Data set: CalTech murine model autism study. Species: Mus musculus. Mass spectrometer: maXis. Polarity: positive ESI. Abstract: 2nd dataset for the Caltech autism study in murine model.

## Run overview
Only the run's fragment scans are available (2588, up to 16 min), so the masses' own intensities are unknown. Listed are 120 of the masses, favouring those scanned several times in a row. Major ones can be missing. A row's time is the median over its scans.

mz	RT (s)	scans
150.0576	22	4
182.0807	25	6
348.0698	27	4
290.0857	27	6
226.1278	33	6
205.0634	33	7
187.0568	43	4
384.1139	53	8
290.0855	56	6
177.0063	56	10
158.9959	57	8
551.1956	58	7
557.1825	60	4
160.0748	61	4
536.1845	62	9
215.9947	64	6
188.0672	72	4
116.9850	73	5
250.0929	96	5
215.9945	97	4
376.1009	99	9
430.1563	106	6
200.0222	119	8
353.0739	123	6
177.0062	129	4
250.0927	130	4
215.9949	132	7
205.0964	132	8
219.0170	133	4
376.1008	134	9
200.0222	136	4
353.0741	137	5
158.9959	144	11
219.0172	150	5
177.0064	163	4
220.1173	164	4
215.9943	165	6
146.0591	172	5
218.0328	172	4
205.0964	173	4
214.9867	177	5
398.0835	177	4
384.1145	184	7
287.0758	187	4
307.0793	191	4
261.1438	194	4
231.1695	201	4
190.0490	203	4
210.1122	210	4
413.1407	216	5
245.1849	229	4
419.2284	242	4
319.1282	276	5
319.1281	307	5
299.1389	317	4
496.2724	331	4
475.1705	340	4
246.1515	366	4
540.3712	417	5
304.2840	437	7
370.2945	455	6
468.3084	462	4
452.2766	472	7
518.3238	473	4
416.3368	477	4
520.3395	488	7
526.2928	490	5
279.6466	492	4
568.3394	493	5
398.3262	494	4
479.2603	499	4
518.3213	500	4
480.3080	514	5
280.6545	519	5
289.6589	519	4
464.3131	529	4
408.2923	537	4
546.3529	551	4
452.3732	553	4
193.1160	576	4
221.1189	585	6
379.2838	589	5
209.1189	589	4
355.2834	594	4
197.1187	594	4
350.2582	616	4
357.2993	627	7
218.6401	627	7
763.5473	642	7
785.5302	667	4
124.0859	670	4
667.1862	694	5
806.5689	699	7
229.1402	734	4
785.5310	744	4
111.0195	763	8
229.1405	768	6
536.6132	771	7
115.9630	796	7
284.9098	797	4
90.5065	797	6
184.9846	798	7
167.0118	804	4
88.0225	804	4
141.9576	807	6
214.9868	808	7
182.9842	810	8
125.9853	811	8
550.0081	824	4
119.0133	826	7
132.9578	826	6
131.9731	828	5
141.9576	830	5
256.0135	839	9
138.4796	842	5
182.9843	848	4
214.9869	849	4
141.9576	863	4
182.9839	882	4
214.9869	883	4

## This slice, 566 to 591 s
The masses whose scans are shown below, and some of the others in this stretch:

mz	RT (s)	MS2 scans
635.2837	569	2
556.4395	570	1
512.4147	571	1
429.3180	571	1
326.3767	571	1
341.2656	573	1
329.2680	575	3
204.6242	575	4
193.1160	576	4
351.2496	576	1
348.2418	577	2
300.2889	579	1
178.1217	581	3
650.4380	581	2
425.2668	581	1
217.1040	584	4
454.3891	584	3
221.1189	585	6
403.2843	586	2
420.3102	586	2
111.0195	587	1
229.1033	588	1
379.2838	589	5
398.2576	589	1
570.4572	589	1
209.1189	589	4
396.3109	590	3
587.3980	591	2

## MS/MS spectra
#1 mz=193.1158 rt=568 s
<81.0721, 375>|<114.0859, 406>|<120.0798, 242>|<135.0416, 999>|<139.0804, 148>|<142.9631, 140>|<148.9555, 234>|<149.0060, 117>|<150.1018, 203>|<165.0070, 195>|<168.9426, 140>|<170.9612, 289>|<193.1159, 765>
No formula scored well. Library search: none.

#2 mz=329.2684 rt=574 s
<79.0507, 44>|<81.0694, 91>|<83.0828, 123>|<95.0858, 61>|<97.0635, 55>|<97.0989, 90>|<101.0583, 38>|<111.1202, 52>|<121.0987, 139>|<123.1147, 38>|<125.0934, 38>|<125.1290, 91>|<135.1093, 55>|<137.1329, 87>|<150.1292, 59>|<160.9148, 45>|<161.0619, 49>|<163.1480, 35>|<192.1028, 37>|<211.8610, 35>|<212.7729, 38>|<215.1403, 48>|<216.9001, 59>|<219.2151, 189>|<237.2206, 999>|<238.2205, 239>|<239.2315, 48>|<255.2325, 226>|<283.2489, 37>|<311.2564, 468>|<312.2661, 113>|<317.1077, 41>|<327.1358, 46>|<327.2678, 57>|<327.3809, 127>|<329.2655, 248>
Losses from the precursor: H2O to 311.2564. Ranked ion formulas (unconfirmed): C19H37O4+ 0.51. The first would be C19H36O4 as [M+H]+. Under C19H37O4+: assigned ions: 311.2564 C19H35O3+, 237.2206 C16H29O+, 97.0635 C6H9O+, 95.0858 C7H11+, 81.0694 C6H9+. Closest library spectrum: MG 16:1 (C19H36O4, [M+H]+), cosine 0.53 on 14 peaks; too weak to name it.

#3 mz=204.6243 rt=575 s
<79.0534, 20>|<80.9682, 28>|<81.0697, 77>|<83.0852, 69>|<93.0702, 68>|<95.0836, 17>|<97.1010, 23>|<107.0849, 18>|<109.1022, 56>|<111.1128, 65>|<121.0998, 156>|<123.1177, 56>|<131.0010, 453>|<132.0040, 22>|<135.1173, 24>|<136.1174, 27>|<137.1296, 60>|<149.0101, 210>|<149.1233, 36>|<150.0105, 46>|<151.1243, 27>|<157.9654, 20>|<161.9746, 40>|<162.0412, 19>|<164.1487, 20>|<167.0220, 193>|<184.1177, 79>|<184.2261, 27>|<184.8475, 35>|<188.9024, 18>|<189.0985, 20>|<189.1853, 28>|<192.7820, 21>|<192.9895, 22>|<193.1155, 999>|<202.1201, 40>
No formula scored well. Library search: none.

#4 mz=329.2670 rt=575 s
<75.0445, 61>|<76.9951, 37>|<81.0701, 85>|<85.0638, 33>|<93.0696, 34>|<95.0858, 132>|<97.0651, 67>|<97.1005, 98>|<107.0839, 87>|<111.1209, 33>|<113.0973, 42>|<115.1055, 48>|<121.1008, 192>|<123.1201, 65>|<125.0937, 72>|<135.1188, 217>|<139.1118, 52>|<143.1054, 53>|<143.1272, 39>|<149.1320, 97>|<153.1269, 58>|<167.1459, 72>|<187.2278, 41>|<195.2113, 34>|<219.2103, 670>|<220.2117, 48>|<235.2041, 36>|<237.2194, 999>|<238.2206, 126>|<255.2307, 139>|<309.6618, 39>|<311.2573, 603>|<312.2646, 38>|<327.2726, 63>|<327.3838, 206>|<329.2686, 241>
Probably MG 16:1, C19H36O4, as [M+H]+.
Peak formulas, by exact mass: 75.0445 C3H7O2+; 81.0701 C6H9+; 95.0858 C7H11+; 97.0651 C6H9O+; 97.1005 C7H13+; 107.0839 C8H11+; 121.1008 C9H13+; 139.1118 C9H15O+ (loss of C10H22O3); 143.1054 C8H15O2+ (loss of C11H22O2); 149.1320 C11H17+; 153.1269 C10H17O+ (loss of C9H20O3); 219.2103 C16H27+; 237.2194 C16H29O+ (loss of C3H8O3); 255.2307 C16H31O2+ (loss of C3H6O2); 311.2573 C19H35O3+ (loss of H2O); 329.2686 precursor

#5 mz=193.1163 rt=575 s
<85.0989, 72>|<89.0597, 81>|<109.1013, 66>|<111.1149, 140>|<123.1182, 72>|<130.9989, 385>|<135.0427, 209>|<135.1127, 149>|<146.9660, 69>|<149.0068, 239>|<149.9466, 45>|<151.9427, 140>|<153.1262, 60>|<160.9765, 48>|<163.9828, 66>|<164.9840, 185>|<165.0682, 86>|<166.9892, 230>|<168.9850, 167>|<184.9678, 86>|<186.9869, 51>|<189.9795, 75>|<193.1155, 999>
Fragments with one fitting formula: 89.0597 C4H9O2+. No formula scored well. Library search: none.

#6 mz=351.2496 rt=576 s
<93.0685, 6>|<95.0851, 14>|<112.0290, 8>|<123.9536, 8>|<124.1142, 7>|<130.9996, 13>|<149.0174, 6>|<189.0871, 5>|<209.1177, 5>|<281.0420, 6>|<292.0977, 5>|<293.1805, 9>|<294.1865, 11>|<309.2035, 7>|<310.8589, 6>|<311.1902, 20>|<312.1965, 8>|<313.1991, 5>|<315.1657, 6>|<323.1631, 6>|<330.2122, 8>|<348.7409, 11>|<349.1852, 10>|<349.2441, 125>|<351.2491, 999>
Elutes with scan 4, and the two masses fit one molecule, C19H36O4, as [M+H]+ there and [M+Na]+ here. The ion is then C19H36NaO4+.

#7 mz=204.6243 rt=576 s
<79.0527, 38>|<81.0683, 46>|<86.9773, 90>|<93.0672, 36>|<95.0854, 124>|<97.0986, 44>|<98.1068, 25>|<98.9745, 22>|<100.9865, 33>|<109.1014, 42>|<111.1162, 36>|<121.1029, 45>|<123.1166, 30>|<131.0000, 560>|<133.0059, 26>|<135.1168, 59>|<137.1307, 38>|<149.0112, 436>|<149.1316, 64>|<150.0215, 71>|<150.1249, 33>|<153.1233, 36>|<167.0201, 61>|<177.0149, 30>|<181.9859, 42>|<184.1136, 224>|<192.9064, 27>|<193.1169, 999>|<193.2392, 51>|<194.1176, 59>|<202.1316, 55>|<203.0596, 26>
No formula scored well. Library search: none.

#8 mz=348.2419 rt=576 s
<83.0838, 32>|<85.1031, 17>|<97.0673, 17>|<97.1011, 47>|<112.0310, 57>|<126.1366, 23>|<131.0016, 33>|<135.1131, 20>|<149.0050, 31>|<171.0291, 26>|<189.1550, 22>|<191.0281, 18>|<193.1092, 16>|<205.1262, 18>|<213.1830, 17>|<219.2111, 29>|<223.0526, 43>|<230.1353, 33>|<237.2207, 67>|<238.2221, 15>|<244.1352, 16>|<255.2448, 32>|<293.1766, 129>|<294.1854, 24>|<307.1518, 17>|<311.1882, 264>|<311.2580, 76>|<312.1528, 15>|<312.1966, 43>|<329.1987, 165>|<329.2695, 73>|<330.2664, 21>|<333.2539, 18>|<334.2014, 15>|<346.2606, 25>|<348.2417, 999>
Fragments with one fitting formula: 97.1011 C7H13+. No formula scored well. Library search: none.

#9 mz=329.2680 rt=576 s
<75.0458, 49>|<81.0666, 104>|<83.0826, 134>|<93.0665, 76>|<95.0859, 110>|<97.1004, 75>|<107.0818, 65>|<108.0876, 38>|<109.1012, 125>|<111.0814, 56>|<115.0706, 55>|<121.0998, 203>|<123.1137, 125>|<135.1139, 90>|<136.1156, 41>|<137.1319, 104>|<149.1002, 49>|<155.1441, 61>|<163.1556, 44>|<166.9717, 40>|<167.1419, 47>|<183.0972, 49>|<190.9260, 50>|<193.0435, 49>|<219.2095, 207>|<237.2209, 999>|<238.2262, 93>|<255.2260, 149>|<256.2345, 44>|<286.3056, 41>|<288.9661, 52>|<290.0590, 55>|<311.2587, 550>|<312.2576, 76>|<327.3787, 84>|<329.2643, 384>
Tentative composition C19H37O4+. This ion alone may not settle the call.
Peak formulas, by exact mass: 95.0859 C7H11+; 97.1004 C7H13+; 109.1012 C8H13+; 121.0998 C9H13+; 137.1319 C10H17+ (loss of C9H20O4); 167.1419 C11H19O+ (loss of C8H18O3); 219.2095 C16H27+; 237.2209 C16H29O+ (loss of C3H8O3); 329.2643 precursor

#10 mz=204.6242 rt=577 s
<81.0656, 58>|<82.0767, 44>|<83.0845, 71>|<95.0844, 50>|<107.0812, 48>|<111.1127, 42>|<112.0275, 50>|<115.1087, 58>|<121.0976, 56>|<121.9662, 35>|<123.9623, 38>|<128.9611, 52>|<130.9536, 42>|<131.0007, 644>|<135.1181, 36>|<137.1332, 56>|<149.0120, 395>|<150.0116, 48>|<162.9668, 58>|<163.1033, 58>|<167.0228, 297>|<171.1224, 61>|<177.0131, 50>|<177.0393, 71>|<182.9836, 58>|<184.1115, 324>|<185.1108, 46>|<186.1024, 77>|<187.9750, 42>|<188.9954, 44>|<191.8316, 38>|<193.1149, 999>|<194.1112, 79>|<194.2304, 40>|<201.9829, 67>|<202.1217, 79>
No formula scored well. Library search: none.

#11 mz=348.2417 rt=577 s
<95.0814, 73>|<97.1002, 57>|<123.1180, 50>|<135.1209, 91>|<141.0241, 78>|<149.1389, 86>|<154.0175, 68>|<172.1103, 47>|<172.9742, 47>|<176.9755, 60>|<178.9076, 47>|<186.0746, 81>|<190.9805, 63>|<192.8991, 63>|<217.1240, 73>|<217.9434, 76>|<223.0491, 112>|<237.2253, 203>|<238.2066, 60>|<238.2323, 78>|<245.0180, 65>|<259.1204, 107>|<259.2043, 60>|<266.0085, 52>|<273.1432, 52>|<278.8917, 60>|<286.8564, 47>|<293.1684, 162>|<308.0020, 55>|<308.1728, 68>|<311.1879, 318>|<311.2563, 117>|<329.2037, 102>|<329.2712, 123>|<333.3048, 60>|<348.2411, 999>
Fragments with one fitting formula: 149.1389 C5H17N4O+, 97.1002 C7H13+. No formula scored well. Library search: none.

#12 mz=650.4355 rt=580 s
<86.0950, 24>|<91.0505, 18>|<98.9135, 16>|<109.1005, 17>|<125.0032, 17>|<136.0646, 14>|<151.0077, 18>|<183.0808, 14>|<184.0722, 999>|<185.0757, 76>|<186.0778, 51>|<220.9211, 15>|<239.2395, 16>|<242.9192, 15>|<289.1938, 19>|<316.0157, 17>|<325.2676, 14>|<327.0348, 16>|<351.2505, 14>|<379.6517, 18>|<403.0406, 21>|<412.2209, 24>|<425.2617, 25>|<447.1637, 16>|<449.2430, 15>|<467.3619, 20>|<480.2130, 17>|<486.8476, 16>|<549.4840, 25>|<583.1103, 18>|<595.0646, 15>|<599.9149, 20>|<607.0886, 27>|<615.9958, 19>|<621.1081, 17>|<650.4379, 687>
A weak lead: PC 25:1;O, C33H64NO9P, [M+H]+. This scan alone may not settle the call.
Peak formulas, by exact mass: 184.0722 C5H15NO4P+; 650.4379 precursor

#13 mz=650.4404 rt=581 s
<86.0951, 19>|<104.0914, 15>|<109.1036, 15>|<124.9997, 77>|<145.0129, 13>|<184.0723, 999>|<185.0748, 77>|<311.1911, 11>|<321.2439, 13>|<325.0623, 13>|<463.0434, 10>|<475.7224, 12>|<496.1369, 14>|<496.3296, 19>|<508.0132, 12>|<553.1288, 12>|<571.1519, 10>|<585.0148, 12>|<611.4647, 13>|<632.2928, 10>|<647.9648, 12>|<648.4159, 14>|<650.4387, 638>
The ion is C33H65NO9P+. Class: Glycerophospholipids.
Peak formulas, by exact mass: 124.9997 C2H6O4P+; 184.0723 C5H15NO4P+; 650.4387 precursor

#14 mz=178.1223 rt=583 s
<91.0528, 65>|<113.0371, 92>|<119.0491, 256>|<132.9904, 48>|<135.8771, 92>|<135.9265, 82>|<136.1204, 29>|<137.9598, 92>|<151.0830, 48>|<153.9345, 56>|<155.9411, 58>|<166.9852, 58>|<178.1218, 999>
Tentative composition C11H16NO+.

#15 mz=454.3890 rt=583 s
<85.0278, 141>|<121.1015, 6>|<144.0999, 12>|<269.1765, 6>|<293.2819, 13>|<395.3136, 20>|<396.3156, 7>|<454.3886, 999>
Level 3: CAR 20:1 | C27H51NO4 | [M+H]+.
Peak formulas, by exact mass: 85.0278 C4H5O2+; 293.2819 C20H37O+ (loss of C7H15NO3); 395.3136 C24H43O4+ (loss of C3H9N); 454.3886 precursor

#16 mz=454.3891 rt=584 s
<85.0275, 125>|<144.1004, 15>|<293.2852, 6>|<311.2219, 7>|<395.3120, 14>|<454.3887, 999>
Lipid: CAR 20:1 (C27H51NO4, [M+H]+). The chain is known only by its carbons and double bonds.
Peak formulas, by exact mass: 85.0275 C4H5O2+; 144.1004 C7H14NO2+; 395.3120 C24H43O4+ (loss of C3H9N); 454.3887 precursor

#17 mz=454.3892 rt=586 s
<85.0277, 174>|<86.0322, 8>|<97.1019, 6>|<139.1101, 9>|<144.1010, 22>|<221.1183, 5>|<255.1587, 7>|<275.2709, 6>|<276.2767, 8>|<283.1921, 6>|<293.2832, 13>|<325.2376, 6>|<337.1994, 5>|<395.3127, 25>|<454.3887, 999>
Level 3: CAR 20:1 | C27H51NO4 | [M+H]+.
Peak formulas, by exact mass: 85.0277 C4H5O2+; 139.1101 C9H15O+; 144.1010 C7H14NO2+; 293.2832 C20H37O+ (loss of C7H15NO3); 395.3127 C24H43O4+ (loss of C3H9N); 454.3887 precursor

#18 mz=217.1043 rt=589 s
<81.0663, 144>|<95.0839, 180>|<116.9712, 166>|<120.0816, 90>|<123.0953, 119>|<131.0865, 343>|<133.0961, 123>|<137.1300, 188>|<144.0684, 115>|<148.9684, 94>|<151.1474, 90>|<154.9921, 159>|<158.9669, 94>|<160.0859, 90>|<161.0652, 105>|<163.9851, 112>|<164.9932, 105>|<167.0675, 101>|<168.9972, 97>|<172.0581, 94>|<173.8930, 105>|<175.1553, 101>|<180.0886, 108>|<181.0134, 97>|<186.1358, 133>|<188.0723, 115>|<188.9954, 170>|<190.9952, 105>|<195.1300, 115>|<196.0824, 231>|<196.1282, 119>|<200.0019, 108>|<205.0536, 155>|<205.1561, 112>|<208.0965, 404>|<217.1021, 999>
No formula scored well. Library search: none.

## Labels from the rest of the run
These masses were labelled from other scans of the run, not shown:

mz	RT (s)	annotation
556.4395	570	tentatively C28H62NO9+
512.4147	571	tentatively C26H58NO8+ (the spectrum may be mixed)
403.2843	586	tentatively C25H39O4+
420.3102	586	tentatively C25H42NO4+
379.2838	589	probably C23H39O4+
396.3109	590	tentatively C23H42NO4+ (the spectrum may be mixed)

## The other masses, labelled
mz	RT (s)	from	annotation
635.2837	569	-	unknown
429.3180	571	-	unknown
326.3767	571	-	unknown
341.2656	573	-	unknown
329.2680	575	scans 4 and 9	likely MG 16:1, C19H36O4 [M+H]+
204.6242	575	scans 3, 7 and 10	unknown
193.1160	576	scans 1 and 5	unknown
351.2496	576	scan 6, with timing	probably [M+Na]+ of the molecule that gives 329.2680 (likely MG 16:1)
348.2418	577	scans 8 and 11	unknown
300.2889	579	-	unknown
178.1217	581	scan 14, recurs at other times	tentatively C11H16NO+ (perhaps background, or a peak's tail)
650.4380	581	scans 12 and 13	tentatively PC 25:1;O, C33H64NO9P [M+H]+
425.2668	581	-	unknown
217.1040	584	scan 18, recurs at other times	unknown (perhaps background, or a peak's tail)
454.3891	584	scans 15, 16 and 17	CAR 20:1, C27H51NO4 [M+H]+
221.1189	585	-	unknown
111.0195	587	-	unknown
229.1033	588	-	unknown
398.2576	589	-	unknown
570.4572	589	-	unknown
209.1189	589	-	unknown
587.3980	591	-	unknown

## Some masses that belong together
- At 575 s, 2 masses probably come from one molecule, likely MG 16:1 (C19H36O4): 329.2680 [M+H]+ and 351.2496 [M+Na]+.